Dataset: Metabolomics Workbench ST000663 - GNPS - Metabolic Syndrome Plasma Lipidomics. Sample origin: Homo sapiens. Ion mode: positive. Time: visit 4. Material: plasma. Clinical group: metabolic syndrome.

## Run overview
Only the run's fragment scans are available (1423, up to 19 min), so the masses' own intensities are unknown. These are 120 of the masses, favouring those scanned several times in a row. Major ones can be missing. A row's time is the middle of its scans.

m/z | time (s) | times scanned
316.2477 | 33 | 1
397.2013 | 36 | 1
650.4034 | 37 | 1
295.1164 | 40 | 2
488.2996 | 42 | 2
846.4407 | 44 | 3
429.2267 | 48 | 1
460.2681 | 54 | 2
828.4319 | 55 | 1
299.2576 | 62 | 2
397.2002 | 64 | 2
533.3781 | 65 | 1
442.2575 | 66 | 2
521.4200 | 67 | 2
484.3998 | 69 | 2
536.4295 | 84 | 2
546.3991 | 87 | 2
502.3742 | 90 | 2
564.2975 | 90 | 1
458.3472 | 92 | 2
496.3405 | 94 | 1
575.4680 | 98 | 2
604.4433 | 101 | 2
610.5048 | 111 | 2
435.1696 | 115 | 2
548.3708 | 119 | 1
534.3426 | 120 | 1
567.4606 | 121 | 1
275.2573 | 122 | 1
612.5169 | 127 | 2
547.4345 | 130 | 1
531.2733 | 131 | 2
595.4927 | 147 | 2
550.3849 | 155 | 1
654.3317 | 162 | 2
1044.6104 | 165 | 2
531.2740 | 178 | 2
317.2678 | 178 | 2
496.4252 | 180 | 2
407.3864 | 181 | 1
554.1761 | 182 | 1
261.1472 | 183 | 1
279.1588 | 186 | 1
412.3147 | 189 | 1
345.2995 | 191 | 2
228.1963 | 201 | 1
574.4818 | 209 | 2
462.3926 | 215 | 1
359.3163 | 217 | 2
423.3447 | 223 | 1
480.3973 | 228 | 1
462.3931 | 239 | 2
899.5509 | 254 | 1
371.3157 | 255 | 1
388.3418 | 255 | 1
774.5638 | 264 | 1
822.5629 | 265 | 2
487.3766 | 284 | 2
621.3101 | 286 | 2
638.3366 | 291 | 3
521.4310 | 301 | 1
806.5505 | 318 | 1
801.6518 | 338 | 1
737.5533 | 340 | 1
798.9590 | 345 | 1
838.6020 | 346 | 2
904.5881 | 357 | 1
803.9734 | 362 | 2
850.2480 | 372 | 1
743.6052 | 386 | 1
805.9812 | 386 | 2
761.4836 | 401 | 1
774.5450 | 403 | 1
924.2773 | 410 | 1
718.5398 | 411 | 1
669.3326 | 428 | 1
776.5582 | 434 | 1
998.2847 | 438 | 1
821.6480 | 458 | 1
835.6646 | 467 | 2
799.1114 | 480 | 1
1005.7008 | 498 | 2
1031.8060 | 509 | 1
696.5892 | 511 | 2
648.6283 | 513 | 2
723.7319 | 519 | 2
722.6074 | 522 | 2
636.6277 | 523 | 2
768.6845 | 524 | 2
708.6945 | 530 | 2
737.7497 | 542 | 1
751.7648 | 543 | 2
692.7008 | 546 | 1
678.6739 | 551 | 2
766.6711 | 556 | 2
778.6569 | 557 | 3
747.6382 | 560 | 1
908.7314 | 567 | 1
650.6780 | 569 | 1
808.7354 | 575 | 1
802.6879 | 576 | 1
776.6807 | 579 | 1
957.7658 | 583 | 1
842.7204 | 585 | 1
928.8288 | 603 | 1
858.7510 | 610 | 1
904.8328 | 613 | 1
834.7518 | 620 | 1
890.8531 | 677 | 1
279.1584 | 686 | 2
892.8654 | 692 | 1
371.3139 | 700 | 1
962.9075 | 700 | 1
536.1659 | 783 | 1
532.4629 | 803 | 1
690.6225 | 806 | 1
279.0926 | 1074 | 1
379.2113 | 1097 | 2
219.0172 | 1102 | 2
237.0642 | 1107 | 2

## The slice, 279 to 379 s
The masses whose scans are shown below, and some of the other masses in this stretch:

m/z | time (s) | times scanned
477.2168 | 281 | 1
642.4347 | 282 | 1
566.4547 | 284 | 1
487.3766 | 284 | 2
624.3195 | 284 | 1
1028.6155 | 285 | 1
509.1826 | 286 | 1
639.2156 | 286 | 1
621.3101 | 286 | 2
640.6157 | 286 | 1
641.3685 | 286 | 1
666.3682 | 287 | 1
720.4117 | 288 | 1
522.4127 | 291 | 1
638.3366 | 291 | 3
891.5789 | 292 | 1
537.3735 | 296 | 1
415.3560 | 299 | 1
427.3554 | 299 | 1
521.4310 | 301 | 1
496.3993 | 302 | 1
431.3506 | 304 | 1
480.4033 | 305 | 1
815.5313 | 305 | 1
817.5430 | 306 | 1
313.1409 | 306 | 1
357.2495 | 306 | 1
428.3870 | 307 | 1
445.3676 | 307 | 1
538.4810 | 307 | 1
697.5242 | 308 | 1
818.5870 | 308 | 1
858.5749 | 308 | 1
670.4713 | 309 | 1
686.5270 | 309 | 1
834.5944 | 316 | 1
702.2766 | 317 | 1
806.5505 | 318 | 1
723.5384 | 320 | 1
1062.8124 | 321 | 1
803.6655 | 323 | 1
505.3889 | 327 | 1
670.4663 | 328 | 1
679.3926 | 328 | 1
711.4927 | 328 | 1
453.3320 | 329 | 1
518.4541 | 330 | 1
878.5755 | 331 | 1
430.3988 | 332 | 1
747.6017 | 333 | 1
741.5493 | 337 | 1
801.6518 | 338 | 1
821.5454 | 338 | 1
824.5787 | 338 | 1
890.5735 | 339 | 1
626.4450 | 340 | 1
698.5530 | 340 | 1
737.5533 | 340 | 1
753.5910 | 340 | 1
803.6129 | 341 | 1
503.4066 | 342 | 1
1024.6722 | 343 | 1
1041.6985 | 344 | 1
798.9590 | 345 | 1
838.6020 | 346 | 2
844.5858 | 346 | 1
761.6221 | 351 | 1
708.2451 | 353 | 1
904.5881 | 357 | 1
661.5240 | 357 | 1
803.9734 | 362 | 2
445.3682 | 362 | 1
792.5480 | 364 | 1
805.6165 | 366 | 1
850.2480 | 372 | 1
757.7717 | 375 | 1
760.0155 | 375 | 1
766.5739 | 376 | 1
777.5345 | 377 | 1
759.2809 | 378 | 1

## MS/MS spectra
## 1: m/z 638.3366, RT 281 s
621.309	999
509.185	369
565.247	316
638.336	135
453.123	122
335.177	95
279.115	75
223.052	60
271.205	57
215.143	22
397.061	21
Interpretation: Ion formula probably C33H54NO7P2+.
Chance of each structure for C33H50O7P2 [M+NH4]+: 39% CC(C)(C)c1ccc(OP2OCC3(CO2)COP(=O)(Oc2ccc(C(C)(C)C)cc2C(C)(C)C)OC3)c(C(C)(C)C)c1; 61% not listed
Annotated peaks: 638.336 C33H54NO7P2+ (precursor); 621.309 C33H51O7P2+ (loss of NH3); 565.247 C29H43O7P2+ (loss of C4H11N); 509.185 C25H35O7P2+; 453.123 C21H27O7P2+; 279.115 C15H20O3P+; 271.205 C19H27O+; 223.052 C11H12O3P+

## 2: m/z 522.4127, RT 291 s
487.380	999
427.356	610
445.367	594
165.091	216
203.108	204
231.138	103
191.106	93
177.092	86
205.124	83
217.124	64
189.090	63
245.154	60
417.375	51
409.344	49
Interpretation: C31H56NO5+; most likely C31H52O5 as [M+NH4]+. No structure assigned.
Annotated peaks: 487.380 C31H51O4+ (loss of H2O + NH3); 445.367 C29H49O3+ (loss of C2H7NO2); 427.356 C29H47O2+; 417.375 C28H49O2+; 409.344 C29H45O+; 245.154 C16H21O2+; 231.138 C15H19O2+; 203.108 C13H15O2+; 191.106 C12H15O2+; 165.091 C10H13O2+

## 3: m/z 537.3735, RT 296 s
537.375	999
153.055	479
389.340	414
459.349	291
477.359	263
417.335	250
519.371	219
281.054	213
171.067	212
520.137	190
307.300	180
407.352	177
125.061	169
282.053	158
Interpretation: Small ions: 153.055 C8H9O3+, 125.061 C7H9O2+. No confident formula. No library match.

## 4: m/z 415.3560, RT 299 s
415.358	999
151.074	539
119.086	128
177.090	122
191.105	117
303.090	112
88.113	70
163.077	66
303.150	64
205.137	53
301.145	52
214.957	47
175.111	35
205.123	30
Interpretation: Ion formula probably C28H47O2+.
Chance of each structure for C28H46O2 [M+H]+: 15% CC(C)=CCCC(C)CCCC(C)CCCC1(C)CCc2cc(O)c(C)c(C)c2O1; 14% CC(=CCCC(C)CCCC1(C)CCc2c(C)c(O)cc(C)c2O1)CCCC(C)C; 13% CC(C)=CCCC(C)CCCC(C)CCCC1(C)CCc2c(C)c(O)cc(C)c2O1; 13% CC(=CCCC(C)CCCC1(C)CCc2cc(O)c(C)c(C)c2O1)CCCC(C)C; 9% CC(=CCCC1(C)CCc2cc(O)c(C)c(C)c2O1)CCCC(C)CCCC(C)C; 36% not listed
Annotated peaks: 415.358 C28H47O2+ (precursor); 205.123 C13H17O2+; 177.090 C11H13O2+; 151.074 C9H11O2+; 119.086 C9H11+

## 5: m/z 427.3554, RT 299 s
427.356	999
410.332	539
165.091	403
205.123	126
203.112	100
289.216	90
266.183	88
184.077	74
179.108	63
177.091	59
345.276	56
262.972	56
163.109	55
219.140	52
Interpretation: Ion formula C29H47O2+; adduct and structure open. This scan alone may not settle the call.

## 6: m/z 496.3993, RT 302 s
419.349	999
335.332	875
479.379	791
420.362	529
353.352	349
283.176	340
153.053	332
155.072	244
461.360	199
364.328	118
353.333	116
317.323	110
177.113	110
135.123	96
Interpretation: Ion formula probably C29H54NO5+. This scan alone may not settle the call.

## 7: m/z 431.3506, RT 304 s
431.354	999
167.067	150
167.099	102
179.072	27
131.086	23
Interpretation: Ion formula probably C28H47O3+.

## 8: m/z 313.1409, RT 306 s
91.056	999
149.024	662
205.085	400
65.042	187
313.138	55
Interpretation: Ion formula C19H21O4+; adduct and structure open. Some main peaks are unassigned, so the spectrum may be mixed.

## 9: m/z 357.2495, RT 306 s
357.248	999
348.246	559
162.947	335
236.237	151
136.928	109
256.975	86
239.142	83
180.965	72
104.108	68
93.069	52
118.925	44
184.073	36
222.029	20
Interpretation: Small ions: 104.108 C5H14NO+, 93.069 C7H9+. No confident formula. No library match.

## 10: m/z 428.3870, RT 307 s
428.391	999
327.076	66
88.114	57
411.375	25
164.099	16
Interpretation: Ion formula probably C29H50NO+. Another ion of the same compound would help confirm this.

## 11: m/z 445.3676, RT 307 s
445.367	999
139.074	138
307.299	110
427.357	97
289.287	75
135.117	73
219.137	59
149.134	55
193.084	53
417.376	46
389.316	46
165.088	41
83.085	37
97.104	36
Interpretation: Ion formula probably C29H49O3+. This scan alone may not settle the call.

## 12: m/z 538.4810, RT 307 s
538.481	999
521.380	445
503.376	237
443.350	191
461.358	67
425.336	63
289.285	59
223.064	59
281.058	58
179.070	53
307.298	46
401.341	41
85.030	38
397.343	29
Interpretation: Likely siloxane background ion. This scan alone may not settle the call.

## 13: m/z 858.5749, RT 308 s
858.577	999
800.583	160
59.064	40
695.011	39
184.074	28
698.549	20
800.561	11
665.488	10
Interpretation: Ion formula probably C46H83NO11P+. The selected precursor is its M+2 isotope peak.

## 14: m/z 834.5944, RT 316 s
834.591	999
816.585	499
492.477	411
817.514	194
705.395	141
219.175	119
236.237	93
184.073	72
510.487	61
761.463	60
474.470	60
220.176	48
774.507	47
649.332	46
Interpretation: Tentatively the lipid Hex2Cer 32:1;O2 (C44H83NO13, [M+H]+).
Annotated peaks: 834.591 C44H84NO13+ (precursor); 816.585 C44H82NO12+ (loss of H2O); 510.487 C32H64NO3+; 492.477 C32H62NO2+; 474.470 C32H60NO+; 236.237 C16H30N+; 219.175 C15H23O+

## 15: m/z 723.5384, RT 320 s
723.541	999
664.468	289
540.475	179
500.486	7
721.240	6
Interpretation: Tentatively the lipid SM 34:2;O2 (C39H77N2O6P, [M+Na]+).
Annotated peaks: 723.541 C39H77N2NaO6P+ (precursor); 664.468 C36H68NNaO6P+ (loss of C3H9N)

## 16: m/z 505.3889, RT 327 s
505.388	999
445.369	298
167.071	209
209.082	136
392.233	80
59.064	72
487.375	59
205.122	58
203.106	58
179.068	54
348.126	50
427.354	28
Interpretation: Precursor loses C2H4O2 to 445.369. Small ions: 167.071 C9H11O3+. No confident formula. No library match.

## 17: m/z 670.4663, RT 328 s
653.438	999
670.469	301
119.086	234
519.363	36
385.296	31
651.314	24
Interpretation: C40H64NO7+; most likely C40H60O7 as [M+NH4]+. No structure assigned.
Annotated peaks: 670.469 C40H64NO7+ (precursor); 653.438 C40H61O7+ (loss of NH3); 119.086 C9H11+

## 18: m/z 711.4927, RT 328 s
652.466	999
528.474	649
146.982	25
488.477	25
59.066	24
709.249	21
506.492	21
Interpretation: Ion formula probably C42H67N2O7+. Another ion of the same compound would help confirm this.

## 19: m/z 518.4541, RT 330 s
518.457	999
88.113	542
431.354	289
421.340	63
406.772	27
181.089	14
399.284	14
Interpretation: Candidate ion formulas, none certain: C33H60NO3+ 0.54. The first would be C33H59NO3 as [M+H]+. Assuming C33H60NO3+: peaks explained: 431.354 C28H47O3+, 88.113 C5H14N+. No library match.

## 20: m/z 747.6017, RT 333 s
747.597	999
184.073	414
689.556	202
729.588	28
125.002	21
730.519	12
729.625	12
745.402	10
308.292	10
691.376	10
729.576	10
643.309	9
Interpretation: Tentatively the lipid SM 36:1;O3 (C41H83N2O7P, [M+H]+). This scan alone may not settle the call.
Annotated peaks: 747.597 C41H84N2O7P+ (precursor); 729.588 C41H82N2O6P+ (loss of H2O); 689.556 C38H78N2O6P+ (loss of C3H6O); 184.073 C5H15NO4P+

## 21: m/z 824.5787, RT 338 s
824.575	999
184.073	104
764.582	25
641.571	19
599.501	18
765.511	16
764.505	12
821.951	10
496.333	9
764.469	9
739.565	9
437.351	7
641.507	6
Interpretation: C46H83NO9P+; most likely C46H82NO9P as [M+H]+. No structure assigned. Class: Glycerophospholipids.
Annotated peaks: 824.575 C46H83NO9P+ (precursor); 765.511 C43H74O9P+ (loss of C3H9N); 739.565 C43H80O7P+ (loss of C3H3NO2); 641.571 C39H77O6+; 641.507 C41H70O3P+; 599.501 C39H67O4+; 184.073 C5H15NO4P+

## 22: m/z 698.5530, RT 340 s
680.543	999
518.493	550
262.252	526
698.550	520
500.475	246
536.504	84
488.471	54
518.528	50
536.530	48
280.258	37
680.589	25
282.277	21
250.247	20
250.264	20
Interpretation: Precursor loses H2O to 680.543, C6H12O6 to 518.493. No confident formula. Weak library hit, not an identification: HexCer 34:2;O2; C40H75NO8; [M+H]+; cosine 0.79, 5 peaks.

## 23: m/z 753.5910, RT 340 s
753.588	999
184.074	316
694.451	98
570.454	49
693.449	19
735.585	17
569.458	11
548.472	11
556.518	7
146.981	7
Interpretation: C43H82N2O6P+; most likely C43H81N2O6P as [M+H]+. No structure assigned.
Annotated peaks: 753.588 C43H82N2O6P+ (precursor); 735.585 C43H80N2O5P+ (loss of H2O); 184.074 C5H15NO4P+

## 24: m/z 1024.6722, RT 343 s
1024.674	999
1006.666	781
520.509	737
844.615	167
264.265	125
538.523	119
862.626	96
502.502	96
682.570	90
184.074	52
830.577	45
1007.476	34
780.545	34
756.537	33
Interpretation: Tentatively iGb3Cer d18:1/16:0, CCCCCCCCCCCCCC=CC(O)C(COC1OC(CO)C(OC2OC(CO)C(O)C(OC3OC(CO)C(O)C(O)C3O)C2O)C(O)C1O)NC(=O)CCCCCCCCCCCCCCC or a related isomer (C52H97NO18, [M+H]+). This scan alone may not settle the call.
Annotated peaks: 1024.674 C52H98NO18+ (precursor); 1006.666 C52H96NO17+ (loss of H2O); 862.626 C46H88NO13+; 844.615 C46H86NO12+; 780.545 C40H78NO13+; 502.502 C34H64NO+

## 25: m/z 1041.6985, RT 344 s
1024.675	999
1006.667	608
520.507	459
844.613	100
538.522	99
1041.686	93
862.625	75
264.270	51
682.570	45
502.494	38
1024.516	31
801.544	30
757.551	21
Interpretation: Elutes with scan 24, and together they fit one molecule, C52H97NO18, as [M+H]+ there and [M+NH4]+ here. The ion is then C52H101N2O18+.
Annotated peaks: 1024.675 C52H98NO18+ (loss of NH3); 1006.667 C52H96NO17+ (loss of H2O + NH3); 862.625 C46H88NO13+; 844.613 C46H86NO12+; 264.270 C18H34N+

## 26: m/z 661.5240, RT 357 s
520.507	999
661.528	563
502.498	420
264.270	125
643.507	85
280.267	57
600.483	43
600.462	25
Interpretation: Probably PE-Cer 34:1;O2, C36H73N2O6P, as [M+H]+.
Annotated peaks: 661.528 C36H74N2O6P+ (precursor); 520.507 C34H66NO2+; 502.498 C34H64NO+; 264.270 C18H34N+

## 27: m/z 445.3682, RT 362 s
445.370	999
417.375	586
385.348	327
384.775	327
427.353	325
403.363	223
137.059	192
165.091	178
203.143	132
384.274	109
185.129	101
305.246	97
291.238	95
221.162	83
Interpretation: Ion formula C29H49O3+; adduct and structure open. This scan alone may not settle the call.
Chance of each structure for C29H48O3 [M+H]+: 4% COC(=O)C1C(=O)CCC2(C)C1CCC1C3CCC(C(C)CCCC(C)C)C3(C)CCC12; 4% Schleicherastatin 5, CCC(CC(O)C(C)C1CCC2C3C(=O)C=C4CC(O)CCC4(C)C3CCC12C)C(C)C; 3% 4alpha-carboxy-4beta-methyl-5alpha-cholest-8-en-3beta-ol, CC(C)CCCC(C)C1CCC2C3=C(CCC21C)C1(C)CCC(O)C(C)(C(=O)O)C1CC3; 89% not listed
Annotated peaks: 445.370 C29H49O3+ (precursor); 417.375 C28H49O2+ (loss of CO); 385.348 C27H45O+ (loss of C2H4O2); 305.246 C20H33O2+; 203.143 C14H19O+; 165.091 C10H13O2+; 137.059 C8H9O2+

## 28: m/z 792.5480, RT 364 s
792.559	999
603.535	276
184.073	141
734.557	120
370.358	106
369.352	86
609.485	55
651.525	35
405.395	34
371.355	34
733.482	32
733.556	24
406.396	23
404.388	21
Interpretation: Ion formula probably C45H79NO8P+. This scan alone may not settle the call.
Annotated peaks: 792.559 C45H79NO8P+ (precursor); 733.556 C44H78O6P+ (loss of CHNO2); 733.482 C42H70O8P+ (loss of C3H9N); 603.535 C39H71O4+; 404.388 C27H50NO+; 371.355 C26H45N+•; 369.352 C27H45+; 184.073 C5H15NO4P+

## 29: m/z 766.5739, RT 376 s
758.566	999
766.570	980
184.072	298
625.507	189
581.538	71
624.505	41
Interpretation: Ion formula C44H81NO7P+; adduct and structure open.

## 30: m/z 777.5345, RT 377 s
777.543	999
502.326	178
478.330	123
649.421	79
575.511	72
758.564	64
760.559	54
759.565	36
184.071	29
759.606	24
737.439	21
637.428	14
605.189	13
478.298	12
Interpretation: Ion formula probably C40H78N2O10P+. This scan alone may not settle the call.

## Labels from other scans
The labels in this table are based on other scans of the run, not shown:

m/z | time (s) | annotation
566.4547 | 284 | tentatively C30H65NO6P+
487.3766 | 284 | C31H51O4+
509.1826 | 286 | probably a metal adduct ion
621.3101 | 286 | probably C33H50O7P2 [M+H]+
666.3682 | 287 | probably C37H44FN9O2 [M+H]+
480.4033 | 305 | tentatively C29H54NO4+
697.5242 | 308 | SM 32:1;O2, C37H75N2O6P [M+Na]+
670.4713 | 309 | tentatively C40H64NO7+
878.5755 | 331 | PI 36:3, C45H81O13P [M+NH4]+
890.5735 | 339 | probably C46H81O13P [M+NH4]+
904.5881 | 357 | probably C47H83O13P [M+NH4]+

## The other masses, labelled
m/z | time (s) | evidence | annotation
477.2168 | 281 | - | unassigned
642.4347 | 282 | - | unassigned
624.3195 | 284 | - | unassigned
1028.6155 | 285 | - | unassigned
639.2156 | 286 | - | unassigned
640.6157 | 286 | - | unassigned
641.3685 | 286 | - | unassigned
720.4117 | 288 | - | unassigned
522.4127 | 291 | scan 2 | probably C31H52O5 [M+NH4]+
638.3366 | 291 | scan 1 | tentatively C33H54NO7P2+
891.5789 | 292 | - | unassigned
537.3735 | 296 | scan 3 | unassigned
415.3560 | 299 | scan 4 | tentatively C28H47O2+
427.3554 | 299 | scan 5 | probably C29H47O2+
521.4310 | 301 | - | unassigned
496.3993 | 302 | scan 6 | tentatively C29H54NO5+
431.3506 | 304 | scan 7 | tentatively C28H47O3+
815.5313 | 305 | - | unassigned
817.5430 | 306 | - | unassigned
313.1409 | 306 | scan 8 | probably C19H21O4+ (the spectrum may be mixed)
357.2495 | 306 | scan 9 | unassigned
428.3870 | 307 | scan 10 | tentatively C29H50NO+
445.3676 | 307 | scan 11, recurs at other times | tentatively C29H49O3+ (perhaps background, or a peak's tail)
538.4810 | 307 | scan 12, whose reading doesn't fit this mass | unassigned
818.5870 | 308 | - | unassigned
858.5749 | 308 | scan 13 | perhaps an isotope peak of C46H83NO11P+
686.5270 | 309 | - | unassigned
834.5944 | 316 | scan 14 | tentatively Hex2Cer 32:1;O2, C44H83NO13 [M+H]+
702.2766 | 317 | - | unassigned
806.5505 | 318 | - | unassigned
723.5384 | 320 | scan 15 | tentatively SM 34:2;O2, C39H77N2O6P [M+Na]+
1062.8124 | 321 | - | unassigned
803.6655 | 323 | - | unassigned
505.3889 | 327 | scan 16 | unassigned
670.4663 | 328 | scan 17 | probably C40H60O7 [M+NH4]+
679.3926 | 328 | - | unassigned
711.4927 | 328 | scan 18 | tentatively C42H67N2O7+
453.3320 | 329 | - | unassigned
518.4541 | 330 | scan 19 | unassigned
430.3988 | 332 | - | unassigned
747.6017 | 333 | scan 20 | tentatively SM 36:1;O3, C41H83N2O7P [M+H]+
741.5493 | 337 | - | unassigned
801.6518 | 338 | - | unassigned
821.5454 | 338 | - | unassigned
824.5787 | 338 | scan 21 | probably C46H82NO9P [M+H]+
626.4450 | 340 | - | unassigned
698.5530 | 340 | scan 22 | unassigned
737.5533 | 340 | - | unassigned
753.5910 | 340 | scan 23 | probably C43H81N2O6P [M+H]+
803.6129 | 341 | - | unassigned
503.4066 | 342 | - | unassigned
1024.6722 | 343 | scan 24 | tentatively iGb3Cer d18:1/16:0 or an isomer, C52H97NO18 [M+H]+
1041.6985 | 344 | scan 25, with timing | probably [M+NH4]+ of the molecule that gives 1024.6722 (tentatively iGb3Cer d18:1/16:0 or an isomer)
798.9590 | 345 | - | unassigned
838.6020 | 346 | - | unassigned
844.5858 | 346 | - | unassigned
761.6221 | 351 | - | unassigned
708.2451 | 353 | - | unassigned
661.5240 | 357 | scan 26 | likely PE-Cer 34:1;O2, C36H73N2O6P [M+H]+
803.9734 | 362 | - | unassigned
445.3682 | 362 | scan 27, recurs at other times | probably C29H49O3+ (perhaps background, or a peak's tail)
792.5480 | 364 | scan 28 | tentatively C45H79NO8P+
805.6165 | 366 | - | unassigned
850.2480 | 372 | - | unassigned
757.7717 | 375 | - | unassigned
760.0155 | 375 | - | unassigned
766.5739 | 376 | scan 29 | probably C44H81NO7P+
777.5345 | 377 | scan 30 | tentatively C40H78N2O10P+
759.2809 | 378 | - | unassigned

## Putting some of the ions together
- At 343 s, 2 masses probably come from one molecule, tentatively iGb3Cer d18:1/16:0 or an isomer (C52H97NO18): 1024.6722 [M+H]+ and 1041.6985 [M+NH4]+.